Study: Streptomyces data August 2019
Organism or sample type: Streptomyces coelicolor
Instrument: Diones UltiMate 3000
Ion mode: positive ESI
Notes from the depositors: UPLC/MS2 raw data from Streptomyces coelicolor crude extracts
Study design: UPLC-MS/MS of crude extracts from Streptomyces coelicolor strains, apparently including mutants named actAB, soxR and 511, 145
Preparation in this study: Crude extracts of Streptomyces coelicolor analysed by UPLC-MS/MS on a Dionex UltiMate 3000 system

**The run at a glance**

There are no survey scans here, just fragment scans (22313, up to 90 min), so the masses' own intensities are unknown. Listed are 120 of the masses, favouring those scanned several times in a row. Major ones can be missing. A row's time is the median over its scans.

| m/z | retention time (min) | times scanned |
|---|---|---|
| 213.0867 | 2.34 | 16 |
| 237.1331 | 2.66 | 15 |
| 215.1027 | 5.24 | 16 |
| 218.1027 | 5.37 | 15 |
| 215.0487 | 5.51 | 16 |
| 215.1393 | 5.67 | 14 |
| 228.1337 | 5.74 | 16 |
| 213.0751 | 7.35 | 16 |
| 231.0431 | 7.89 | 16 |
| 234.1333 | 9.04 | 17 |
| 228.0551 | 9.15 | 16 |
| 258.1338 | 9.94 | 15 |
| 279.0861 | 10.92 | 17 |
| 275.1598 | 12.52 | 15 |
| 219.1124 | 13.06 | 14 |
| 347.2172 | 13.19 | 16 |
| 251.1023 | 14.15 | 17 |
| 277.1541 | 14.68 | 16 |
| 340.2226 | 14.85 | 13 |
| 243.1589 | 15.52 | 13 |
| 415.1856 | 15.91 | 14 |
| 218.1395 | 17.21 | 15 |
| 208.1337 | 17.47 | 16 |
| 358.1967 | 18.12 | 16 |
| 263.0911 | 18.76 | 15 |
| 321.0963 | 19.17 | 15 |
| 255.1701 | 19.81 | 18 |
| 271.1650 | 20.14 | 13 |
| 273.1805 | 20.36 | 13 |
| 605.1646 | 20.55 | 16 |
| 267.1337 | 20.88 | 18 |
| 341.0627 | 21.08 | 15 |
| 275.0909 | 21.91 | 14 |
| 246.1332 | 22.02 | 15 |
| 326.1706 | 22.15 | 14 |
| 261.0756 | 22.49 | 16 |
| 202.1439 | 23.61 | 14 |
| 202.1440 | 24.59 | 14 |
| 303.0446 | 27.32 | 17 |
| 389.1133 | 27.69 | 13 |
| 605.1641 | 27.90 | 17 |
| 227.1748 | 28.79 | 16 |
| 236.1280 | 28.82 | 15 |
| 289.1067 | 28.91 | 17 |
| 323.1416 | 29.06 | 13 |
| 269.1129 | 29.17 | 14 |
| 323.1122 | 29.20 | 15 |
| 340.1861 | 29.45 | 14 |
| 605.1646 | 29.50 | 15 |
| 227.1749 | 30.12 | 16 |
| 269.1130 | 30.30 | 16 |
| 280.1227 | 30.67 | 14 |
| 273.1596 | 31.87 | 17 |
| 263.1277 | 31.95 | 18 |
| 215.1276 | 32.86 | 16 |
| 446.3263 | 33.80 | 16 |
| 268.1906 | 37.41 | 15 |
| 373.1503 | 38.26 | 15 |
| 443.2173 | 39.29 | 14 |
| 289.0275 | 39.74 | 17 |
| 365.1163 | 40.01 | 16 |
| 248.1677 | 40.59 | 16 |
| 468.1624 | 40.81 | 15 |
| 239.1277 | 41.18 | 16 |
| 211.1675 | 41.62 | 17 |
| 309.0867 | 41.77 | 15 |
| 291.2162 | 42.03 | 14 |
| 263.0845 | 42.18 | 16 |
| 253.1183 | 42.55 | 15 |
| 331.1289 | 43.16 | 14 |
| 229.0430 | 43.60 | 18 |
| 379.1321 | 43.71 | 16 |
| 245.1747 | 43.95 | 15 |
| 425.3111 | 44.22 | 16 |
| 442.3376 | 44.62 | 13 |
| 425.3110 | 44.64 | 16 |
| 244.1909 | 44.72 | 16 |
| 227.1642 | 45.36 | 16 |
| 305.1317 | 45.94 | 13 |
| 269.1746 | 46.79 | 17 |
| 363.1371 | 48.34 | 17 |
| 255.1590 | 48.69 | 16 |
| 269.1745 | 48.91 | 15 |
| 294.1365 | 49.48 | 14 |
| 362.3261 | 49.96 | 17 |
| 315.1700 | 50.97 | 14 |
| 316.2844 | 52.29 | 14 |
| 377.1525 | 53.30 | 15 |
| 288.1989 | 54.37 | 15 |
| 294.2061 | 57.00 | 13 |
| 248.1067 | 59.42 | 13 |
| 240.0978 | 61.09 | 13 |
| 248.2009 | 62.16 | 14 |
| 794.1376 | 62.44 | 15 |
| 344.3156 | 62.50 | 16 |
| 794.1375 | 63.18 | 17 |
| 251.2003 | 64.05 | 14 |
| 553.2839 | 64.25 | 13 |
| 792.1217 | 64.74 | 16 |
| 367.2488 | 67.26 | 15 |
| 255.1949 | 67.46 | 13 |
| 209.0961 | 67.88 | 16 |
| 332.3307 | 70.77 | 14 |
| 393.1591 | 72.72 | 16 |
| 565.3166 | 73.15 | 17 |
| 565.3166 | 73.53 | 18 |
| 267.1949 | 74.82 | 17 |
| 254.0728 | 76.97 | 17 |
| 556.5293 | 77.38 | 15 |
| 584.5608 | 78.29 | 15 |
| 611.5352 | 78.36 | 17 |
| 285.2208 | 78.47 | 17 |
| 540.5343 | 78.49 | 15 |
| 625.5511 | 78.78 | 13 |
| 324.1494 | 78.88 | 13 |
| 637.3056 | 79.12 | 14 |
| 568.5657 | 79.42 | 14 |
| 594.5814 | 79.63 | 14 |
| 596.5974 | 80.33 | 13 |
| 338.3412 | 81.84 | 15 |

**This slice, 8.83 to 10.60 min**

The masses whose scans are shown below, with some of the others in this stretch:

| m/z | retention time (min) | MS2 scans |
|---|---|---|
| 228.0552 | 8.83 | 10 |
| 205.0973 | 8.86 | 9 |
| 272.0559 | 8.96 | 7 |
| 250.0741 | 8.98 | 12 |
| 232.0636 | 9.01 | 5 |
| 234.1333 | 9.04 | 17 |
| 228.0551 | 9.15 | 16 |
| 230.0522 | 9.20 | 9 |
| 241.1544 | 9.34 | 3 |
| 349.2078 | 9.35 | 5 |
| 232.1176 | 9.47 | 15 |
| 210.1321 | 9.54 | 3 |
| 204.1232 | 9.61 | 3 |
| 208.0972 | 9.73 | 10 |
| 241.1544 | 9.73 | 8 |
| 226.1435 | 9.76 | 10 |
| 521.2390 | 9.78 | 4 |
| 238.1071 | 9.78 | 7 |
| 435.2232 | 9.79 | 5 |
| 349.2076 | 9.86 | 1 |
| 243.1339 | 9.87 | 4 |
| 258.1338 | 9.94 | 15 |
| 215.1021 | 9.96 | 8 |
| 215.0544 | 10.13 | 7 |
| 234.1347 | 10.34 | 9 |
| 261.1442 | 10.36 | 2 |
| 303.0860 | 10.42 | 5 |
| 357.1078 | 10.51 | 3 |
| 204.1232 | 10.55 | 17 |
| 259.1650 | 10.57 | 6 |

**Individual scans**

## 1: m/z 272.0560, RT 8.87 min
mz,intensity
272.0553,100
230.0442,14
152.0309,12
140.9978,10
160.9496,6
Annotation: Ion C9H15NNaO5S+, likely [M+Na]+ of C9H15NO5S; structure open. Likely class: Carboxylic acids and derivatives. A better scan would help confirm this.
Chance of each structure for C9H15NO5S [M+Na]+:
- CC(=O)NC(CSCC(C)C(=O)O)C(=O)O 17%
- 2-(2-acetamido-2-carboxyethyl)sulfanylbutanoic acid, CCC(SCC(NC(C)=O)C(=O)O)C(=O)O 3%
- not listed 80%
Assigned peaks:
- 272.0553 C9H15NNaO5S+ precursor
- 230.0442 C7H13NNaO4S+ loss of C2H2O
- 152.0309 C5H7NNaO3+
- 140.9978 C4H6NaO2S+

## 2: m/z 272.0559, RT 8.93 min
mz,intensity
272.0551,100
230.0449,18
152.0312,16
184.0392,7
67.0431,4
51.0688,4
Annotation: Ion C9H15NNaO5S+, likely [M+Na]+ of C9H15NO5S; structure open. Likely class: Carboxylic acids and derivatives. A better scan would help confirm this.
Chance of each structure for C9H15NO5S [M+Na]+:
- CC(=O)NC(CSCC(C)C(=O)O)C(=O)O 17%
- 2-(2-acetamido-2-carboxyethyl)sulfanylbutanoic acid, CCC(SCC(NC(C)=O)C(=O)O)C(=O)O 3%
- not listed 80%
Assigned peaks:
- 272.0551 C9H15NNaO5S+ precursor
- 230.0449 C7H13NNaO4S+ loss of C2H2O
- 184.0392 C6H11NNaO2S+ loss of C3H4O3
- 152.0312 C5H7NNaO3+

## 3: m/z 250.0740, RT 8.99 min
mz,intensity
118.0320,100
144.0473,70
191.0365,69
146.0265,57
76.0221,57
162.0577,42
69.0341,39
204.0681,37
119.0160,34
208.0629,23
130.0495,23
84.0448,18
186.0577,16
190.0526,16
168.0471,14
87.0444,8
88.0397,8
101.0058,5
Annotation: Ion C9H16NO5S+, likely [M+H]+ of C9H15NO5S; structure open. Likely class: Carboxylic acids and derivatives.
Chance of each structure for C9H15NO5S [M+H]+:
- CC(=O)NC(CSCC(C)C(=O)O)C(=O)O 35%
- 3-[(2R)-2-acetamido-2-carboxyethyl]sulfanylbutanoic acid, CC(=O)NC(CSC(C)CC(=O)O)C(=O)O 26%
- not listed 39%
Assigned peaks:
- 208.0629 C7H14NO4S+ loss of C2H2O
- 204.0681 C8H14NO3S+ loss of CH2O2
- 191.0365 C7H11O4S+ loss of C2H5NO
- 190.0526 C7H12NO3S+ loss of C2H4O2
- 186.0577 C8H12NO2S+ loss of CH2O2 + H2O
- 168.0471 C8H10NOS+
- 162.0577 C6H12NO2S+ loss of C3H4O3
- 146.0265 C5H8NO2S+
- 144.0473 C6H10NOS+
- 130.0495 C5H8NO3+
- 119.0160 C4H7O2S+
- 118.0320 C4H8NOS+
- 101.0058 C4H5OS+
- 88.0397 C3H6NO2+
- 87.0444 C4H7O2+
- 84.0448 C4H6NO+
- 76.0221 C2H6NS+
- 69.0341 C4H5O+

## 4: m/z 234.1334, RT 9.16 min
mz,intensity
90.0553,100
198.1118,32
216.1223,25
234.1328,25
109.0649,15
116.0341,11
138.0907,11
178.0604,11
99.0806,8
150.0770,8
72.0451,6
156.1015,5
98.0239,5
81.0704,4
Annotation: Ion C10H20NO5+, likely [M+H]+ of C10H19NO5; structure open.
Chance of each structure for C10H19NO5 [M+H]+:
- CC(O)C(C)(C)C(O)C(=O)NCCC(=O)O 20%
- CCC(C)(CO)C(O)C(=O)NCCC(=O)O (in silico) 10%
- CC(C)(CCO)C(O)C(=O)NCCC(=O)O 3%
- not listed 67%
Assigned peaks:
- 234.1328 C10H20NO5+ precursor
- 216.1223 C10H18NO4+ loss of H2O
- 198.1118 C10H16NO3+ loss of 2 H2O
- 156.1015 C8H14NO2+ loss of C2H6O3
- 138.0907 C8H12NO+
- 116.0341 C4H6NO3+
- 109.0649 C7H9O+
- 99.0806 C6H11O+
- 98.0239 C4H4NO2+
- 90.0553 C3H8NO2+
- 81.0704 C6H9+
- 72.0451 C3H6NO+

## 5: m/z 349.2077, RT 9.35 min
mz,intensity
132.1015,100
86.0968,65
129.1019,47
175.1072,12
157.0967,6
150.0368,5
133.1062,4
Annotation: Ion formula C14H29N4O6+; adduct and structure open. Likely class: Carboxylic acids and derivatives.
Assigned peaks:
- 175.1072 C7H15N2O3+
- 157.0967 C7H13N2O2+
- 132.1015 C6H14NO2+
- 129.1019 C6H13N2O+
- 86.0968 C5H12N+

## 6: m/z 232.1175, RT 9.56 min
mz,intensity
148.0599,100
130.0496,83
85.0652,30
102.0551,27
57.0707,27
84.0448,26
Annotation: Ion C10H18NO5+, likely [M+H]+ of C10H17NO5; structure open. Likely class: Carboxylic acids and derivatives.
Chance of each structure for C10H17NO5 [M+H]+:
- CC(C)CC(=O)NC(CCC(=O)O)C(=O)O 32%
- Glu-C5:0, CCCCC(=O)NC(CCC(=O)O)C(=O)O (in silico) 3%
- not listed 65%
Assigned peaks:
- 148.0599 C5H10NO4+ loss of C5H8O
- 130.0496 C5H8NO3+
- 102.0551 C4H8NO2+
- 85.0652 C5H9O+
- 84.0448 C4H6NO+
- 57.0707 C4H9+

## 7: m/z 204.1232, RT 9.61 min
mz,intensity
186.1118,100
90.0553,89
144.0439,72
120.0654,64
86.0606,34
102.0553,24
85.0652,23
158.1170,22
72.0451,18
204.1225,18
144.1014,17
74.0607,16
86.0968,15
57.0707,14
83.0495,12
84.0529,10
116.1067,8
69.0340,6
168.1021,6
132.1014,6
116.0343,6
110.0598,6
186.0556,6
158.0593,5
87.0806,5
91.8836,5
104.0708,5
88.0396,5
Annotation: Ion formula C9H18NO4+; adduct and structure open. Likely class: Carboxylic acids and derivatives.
Assigned peaks:
- 204.1225 C9H18NO4+ precursor
- 186.1118 C9H16NO3+ loss of H2O
- 168.1021 C9H14NO2+ loss of 2 H2O
- 158.1170 C8H16NO2+ loss of CH2O2
- 144.1014 C7H14NO2+ loss of C2H4O2
- 132.1014 C6H14NO2+ loss of C3H4O2
- 120.0654 C4H10NO3+ loss of C5H8O
- 116.1067 C6H14NO+ loss of C3H4O3
- 116.0343 C4H6NO3+ loss of C5H12O
- 110.0598 C6H8NO+
- 104.0708 C4H10NO2+
- 102.0553 C4H8NO2+
- 90.0553 C3H8NO2+
- 88.0396 C3H6NO2+
- 87.0806 C5H11O+
- 86.0968 C5H12N+
- 86.0606 C4H8NO+
- 85.0652 C5H9O+
- 83.0495 C5H7O+
- 74.0607 C3H8NO+
- 72.0451 C3H6NO+
- 69.0340 C4H5O+
- 57.0707 C4H9+

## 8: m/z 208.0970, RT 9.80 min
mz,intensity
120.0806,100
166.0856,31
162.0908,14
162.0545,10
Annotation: C11H13NO3, seen as [M+H]+. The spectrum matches N-acetylphenylalanine, CC(=O)NC(Cc1ccccc1)C(=O)O (MSI level 2). Compound class: Organic acids and derivatives / Carboxylic acids and derivatives.
Assigned peaks:
- 166.0856 C9H12NO2+ loss of C2H2O
- 162.0908 C10H12NO+ loss of CH2O2
- 120.0806 C8H10N+ phenylalanine immonium

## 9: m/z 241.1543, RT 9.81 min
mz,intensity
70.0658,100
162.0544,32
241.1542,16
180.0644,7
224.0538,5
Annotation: Ion C12H21N2O3+, likely [M+H]+ of C12H20N2O3; structure open. Likely class: Carboxylic acids and derivatives.
Chance of each structure for C12H20N2O3 [M+H]+:
- O=C(NC1(C(=O)O)CCCCC1)C1CCCN1 18%
- O=C(O)C1CCC(NC(=O)C2CCCN2)CC1 4%
- 1-(cyclohexylcarbamoyl)pyrrolidine-2-carboxylic acid, O=C(O)C1CCCN1C(=O)NC1CCCCC1 3%
- not listed 75%
Assigned peaks:
- 241.1542 C12H21N2O3+ precursor
- 70.0658 C4H8N+

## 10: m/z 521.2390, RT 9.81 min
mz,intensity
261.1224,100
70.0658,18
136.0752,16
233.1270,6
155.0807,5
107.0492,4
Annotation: Ion formula C28H33N4O6+; adduct and structure open. Likely class: Carboxylic acids and derivatives.
Assigned peaks:
- 261.1224 C14H17N2O3+
- 233.1270 C13H17N2O2+
- 155.0807 C7H11N2O2+
- 136.0752 C8H10NO+
- 107.0492 C7H7O+
- 70.0658 C4H8N+

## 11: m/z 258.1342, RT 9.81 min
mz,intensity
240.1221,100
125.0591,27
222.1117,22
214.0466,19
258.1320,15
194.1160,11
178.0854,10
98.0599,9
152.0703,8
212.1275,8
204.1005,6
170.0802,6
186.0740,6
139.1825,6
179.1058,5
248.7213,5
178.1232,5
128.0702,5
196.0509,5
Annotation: Ion C12H20NO5+, likely [M+H]+ of C12H19NO5; structure open.
Assigned peaks:
- 258.1320 C12H20NO5+ precursor
- 240.1221 C12H18NO4+ loss of H2O
- 222.1117 C12H16NO3+ loss of 2 H2O
- 212.1275 C11H18NO3+ loss of CH2O2
- 204.1005 C12H14NO2+ loss of 3 H2O
- 194.1160 C11H16NO2+ loss of CH2O2 + H2O
- 179.1058 C11H15O2+ loss of CH5NO3
- 178.1232 C11H16NO+ loss of CH4O4
- 178.0854 C10H12NO2+
- 170.0802 C8H12NO3+ loss of C4H8O2
- 152.0703 C8H10NO2+
- 128.0702 C6H10NO2+
- 125.0591 C7H9O2+
- 98.0599 C5H8NO+

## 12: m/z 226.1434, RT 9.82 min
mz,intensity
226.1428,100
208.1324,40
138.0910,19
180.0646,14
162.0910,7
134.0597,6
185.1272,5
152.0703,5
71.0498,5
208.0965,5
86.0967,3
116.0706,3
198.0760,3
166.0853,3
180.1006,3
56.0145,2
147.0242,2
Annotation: Ion C12H20NO3+, likely [M+H]+ of C12H19NO3; structure open.
Assigned peaks:
- 226.1428 C12H20NO3+ precursor
- 208.1324 C12H18NO2+ loss of H2O
- 180.1006 C10H14NO2+ loss of C2H6O
- 166.0853 C9H12NO2+ loss of C3H8O
- 162.0910 C10H12NO+
- 152.0703 C8H10NO2+ loss of C4H10O
- 138.0910 C8H12NO+ loss of C4H8O2
- 116.0706 C5H10NO2+
- 86.0967 C5H12N+
- 71.0498 C4H7O+

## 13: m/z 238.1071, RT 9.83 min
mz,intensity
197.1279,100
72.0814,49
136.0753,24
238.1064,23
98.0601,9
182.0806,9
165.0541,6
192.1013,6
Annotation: Ion C12H16NO4+, likely [M+H]+ of C12H15NO4; structure open. Much of the strong signal is not assigned to this ion.

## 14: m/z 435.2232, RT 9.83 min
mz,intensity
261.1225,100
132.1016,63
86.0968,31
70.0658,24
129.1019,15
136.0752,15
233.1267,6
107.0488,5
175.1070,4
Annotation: Ion C21H31N4O6+, likely [M+H]+ of C21H30N4O6; structure open.
Assigned peaks:
- 261.1225 C14H17N2O3+
- 233.1267 C13H17N2O2+
- 175.1070 C7H15N2O3+
- 136.0752 C8H10NO+
- 132.1016 C6H14NO2+
- 129.1019 C6H13N2O+
- 107.0488 C7H7O+
- 86.0968 C5H12N+
- 70.0658 C4H8N+

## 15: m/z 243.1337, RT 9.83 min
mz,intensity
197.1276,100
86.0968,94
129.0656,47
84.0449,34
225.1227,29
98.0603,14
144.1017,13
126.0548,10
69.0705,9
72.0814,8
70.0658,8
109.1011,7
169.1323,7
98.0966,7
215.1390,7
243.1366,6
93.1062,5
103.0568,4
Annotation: Ion C11H19N2O4+, likely [M+H]+ of C11H18N2O4; structure open. Likely class: Carboxylic acids and derivatives.
Chance of each structure for C11H18N2O4 [M+H]+:
- 3-(5-butan-2-yl-3,6-dioxopiperazin-2-yl)propanoic acid, CCC(C)C1NC(=O)C(CCC(=O)O)NC1=O 7%
- PyroglutamylIsoleucine, CCC(C)C(NC(=O)C1CCC(=O)N1)C(=O)O 6%
- Pyroglutamylleucine, CC(C)CC(NC(=O)C1CCC(=O)N1)C(=O)O 5%
- not listed 82%
Assigned peaks:
- 225.1227 C11H17N2O3+ loss of H2O
- 215.1390 C10H19N2O3+ loss of CO
- 197.1276 C10H17N2O2+ loss of CH2O2
- 169.1323 C9H17N2O+ loss of C2H2O3
- 144.1017 C7H14NO2+ loss of C4H5NO2
- 129.0656 C5H9N2O2+
- 126.0548 C6H8NO2+
- 109.1011 C8H13+
- 98.0966 C6H12N+
- 98.0603 C5H8NO+
- 86.0968 C5H12N+
- 84.0449 C4H6NO+
- 72.0814 C4H10N+
- 70.0658 C4H8N+
- 69.0705 C5H9+

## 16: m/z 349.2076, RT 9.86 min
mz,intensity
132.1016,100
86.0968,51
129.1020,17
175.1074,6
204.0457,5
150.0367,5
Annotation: Ion formula C14H29N4O6+; adduct and structure open. Likely class: Carboxylic acids and derivatives.
Assigned peaks:
- 175.1074 C7H15N2O3+
- 132.1016 C6H14NO2+
- 129.1020 C6H13N2O+
- 86.0968 C5H12N+

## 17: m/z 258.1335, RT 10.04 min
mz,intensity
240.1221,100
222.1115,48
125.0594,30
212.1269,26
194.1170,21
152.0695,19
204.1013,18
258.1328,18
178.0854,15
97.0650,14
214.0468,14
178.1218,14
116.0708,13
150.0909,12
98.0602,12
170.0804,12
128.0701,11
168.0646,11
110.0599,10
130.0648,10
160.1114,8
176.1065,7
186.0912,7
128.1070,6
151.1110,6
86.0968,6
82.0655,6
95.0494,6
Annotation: Ion C12H20NO5+, likely [M+H]+ of C12H19NO5; structure open.
Assigned peaks:
- 258.1328 C12H20NO5+ precursor
- 240.1221 C12H18NO4+ loss of H2O
- 222.1115 C12H16NO3+ loss of 2 H2O
- 212.1269 C11H18NO3+ loss of CH2O2
- 204.1013 C12H14NO2+ loss of 3 H2O
- 194.1170 C11H16NO2+ loss of CH2O2 + H2O
- 186.0912 C12H12NO+
- 178.1218 C11H16NO+ loss of CH4O4
- 178.0854 C10H12NO2+
- 176.1065 C11H14NO+
- 170.0804 C8H12NO3+ loss of C4H8O2
- 168.0646 C8H10NO3+ loss of C4H10O2
- 160.1114 C11H14N+
- 152.0695 C8H10NO2+
- 151.1110 C10H15O+
- 150.0909 C9H12NO+
- 130.0648 C9H8N+
- 128.1070 C7H14NO+
- 128.0701 C6H10NO2+
- 125.0594 C7H9O2+
- 116.0708 C5H10NO2+
- 110.0599 C6H8NO+
- 98.0602 C5H8NO+
- 97.0650 C6H9O+
- 95.0494 C6H7O+
- 86.0968 C5H12N+
- 82.0655 C5H8N+

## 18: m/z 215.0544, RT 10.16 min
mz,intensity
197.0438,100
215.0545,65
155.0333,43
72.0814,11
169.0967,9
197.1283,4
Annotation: Ion C9H11O6+, likely [M+H]+ of C9H10O6; structure open.
Assigned peaks:
- 215.0545 C9H11O6+ precursor
- 197.0438 C9H9O5+ loss of H2O
- 155.0333 C7H7O4+ loss of C2H4O2

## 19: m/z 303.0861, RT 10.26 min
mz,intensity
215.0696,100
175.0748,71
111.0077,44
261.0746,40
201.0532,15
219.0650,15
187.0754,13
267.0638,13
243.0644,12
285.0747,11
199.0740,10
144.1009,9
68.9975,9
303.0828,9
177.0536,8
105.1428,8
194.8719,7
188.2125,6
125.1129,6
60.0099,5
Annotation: Ion C16H15O6+, likely [M+H]+ of C16H14O6; structure open.
Chance of each structure for C16H14O6 [M+H]+:
- CC1(O)CC(=O)c2c(Cc3cc(O)cc(=O)o3)cccc2O1 26%
- Mutactin, Cc1cc(O)c2c(c1-c1cc(=O)cc(O)o1)CC(O)CC2=O 11%
- CC1(O)CC(=O)c2c(O)cccc2C1c1cc(O)cc(=O)o1 11%
- not listed 52%
Assigned peaks:
- 303.0828 C16H15O6+ precursor
- 285.0747 C16H13O5+ loss of H2O
- 267.0638 C16H11O4+ loss of 2 H2O
- 261.0746 C14H13O5+ loss of C2H2O
- 243.0644 C14H11O4+ loss of C2H4O2
- 219.0650 C12H11O4+ loss of C4H4O2
- 215.0696 C13H11O3+ loss of C3H4O3
- 201.0532 C12H9O3+
- 199.0740 C13H11O2+
- 187.0754 C12H11O2+
- 177.0536 C10H9O3+
- 175.0748 C11H11O2+
- 111.0077 C5H3O3+
- 68.9975 C3HO2+

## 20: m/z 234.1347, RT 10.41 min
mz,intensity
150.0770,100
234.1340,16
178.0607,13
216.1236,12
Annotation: Ion C11H16N5O+, likely [M+H]+ of C11H15N5O; structure open. Likely class: Imidazopyrimidines.
Assigned peaks:
- 234.1340 C11H16N5O+ precursor
- 216.1236 C11H14N5+ loss of H2O
- 150.0770 C6H8N5+ loss of C5H8O

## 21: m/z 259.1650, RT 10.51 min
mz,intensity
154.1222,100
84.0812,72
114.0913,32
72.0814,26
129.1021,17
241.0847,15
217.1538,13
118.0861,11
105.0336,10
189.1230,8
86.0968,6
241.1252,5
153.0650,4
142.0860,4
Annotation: Ion C12H23N2O4+, likely [M+H]+ of C12H22N2O4; structure open. Likely class: Carboxylic acids and derivatives.
Chance of each structure for C12H22N2O4 [M+H]+:
- CCCC(=O)NCCCCC(NC(C)=O)C(=O)O (in silico) 9%
- CCCC(=O)NC(CCCCNC(C)=O)C(=O)O (in silico) 3%
- not listed 88%
Assigned peaks:
- 217.1538 C10H21N2O3+ loss of C2H2O
- 189.1230 C8H17N2O3+ loss of C4H6O
- 154.1222 C9H16NO+
- 142.0860 C7H12NO2+
- 129.1021 C6H13N2O+
- 118.0861 C5H12NO2+
- 114.0913 C6H12NO+
- 105.0336 C7H5O+
- 86.0968 C5H12N+
- 84.0812 C5H10N+
- 72.0814 C4H10N+

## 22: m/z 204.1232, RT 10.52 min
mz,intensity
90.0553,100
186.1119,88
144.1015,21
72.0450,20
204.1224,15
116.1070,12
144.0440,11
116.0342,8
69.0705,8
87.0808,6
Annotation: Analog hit: 3-aminopropanoic acid heptanoyl chloride | CCCCCCC(=O)NCCC(=O)O | [M+H]+ | delta +1.9793 | +O -CH2. Ion C9H18NO4+, neutral C9H17NO4. The link is tentative.
Assigned peaks:
- 204.1224 C9H18NO4+ precursor
- 186.1119 C9H16NO3+ loss of H2O
- 144.1015 C7H14NO2+ loss of C2H4O2
- 90.0553 C3H8NO2+
- 87.0808 C5H11O+
- 72.0450 C3H6NO+

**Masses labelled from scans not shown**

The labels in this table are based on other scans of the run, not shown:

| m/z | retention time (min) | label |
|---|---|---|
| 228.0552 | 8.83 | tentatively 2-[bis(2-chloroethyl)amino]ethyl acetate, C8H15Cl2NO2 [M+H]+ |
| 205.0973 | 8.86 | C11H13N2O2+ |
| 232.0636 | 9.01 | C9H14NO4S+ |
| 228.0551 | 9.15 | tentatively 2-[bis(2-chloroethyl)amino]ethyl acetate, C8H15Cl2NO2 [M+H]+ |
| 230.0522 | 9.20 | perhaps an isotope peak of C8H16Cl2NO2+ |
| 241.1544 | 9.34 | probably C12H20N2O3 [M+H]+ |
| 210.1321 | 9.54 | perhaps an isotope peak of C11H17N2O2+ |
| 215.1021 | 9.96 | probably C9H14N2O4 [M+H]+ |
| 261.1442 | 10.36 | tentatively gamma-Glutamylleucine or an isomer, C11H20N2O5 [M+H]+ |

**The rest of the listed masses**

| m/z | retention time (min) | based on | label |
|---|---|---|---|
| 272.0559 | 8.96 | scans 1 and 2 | probably C9H15NO5S [M+Na]+ |
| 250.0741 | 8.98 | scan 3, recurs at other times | probably C9H15NO5S [M+H]+ (perhaps background, or a peak's tail) |
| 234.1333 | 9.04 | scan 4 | probably C10H19NO5 [M+H]+ |
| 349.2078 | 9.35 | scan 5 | C14H29N4O6+ |
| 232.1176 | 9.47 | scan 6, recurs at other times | probably C10H17NO5 [M+H]+ (perhaps background, or a peak's tail) |
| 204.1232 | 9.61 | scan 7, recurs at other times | C9H18NO4+ (perhaps background, or a peak's tail) |
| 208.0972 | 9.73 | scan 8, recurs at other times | putatively N-acetylphenylalanine, C11H13NO3 [M+H]+ (perhaps background, or a peak's tail) |
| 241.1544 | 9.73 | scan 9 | probably C12H20N2O3 [M+H]+ |
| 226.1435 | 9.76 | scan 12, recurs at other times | probably C12H19NO3 [M+H]+ (perhaps background, or a peak's tail) |
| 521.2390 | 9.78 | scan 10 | C28H33N4O6+ |
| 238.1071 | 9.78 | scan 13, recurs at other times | probably C12H15NO4 [M+H]+ (the spectrum may be mixed) (perhaps background, or a peak's tail) |
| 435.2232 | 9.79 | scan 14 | probably C21H30N4O6 [M+H]+ |
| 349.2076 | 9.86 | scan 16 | C14H29N4O6+ |
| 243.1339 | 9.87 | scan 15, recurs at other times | probably C11H18N2O4 [M+H]+ (perhaps background, or a peak's tail) |
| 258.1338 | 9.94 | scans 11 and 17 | probably C12H19NO5 [M+H]+ |
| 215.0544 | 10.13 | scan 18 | probably C9H10O6 [M+H]+ |
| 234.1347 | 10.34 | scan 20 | probably C11H15N5O [M+H]+ |
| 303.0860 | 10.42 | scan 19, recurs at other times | probably C16H14O6 [M+H]+ (perhaps background, or a peak's tail) |
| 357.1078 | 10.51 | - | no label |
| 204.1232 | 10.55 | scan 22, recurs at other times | probably C9H17NO4 [M+H]+ (perhaps background, or a peak's tail) |
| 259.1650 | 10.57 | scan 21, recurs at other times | probably C12H22N2O4 [M+H]+ (perhaps background, or a peak's tail) |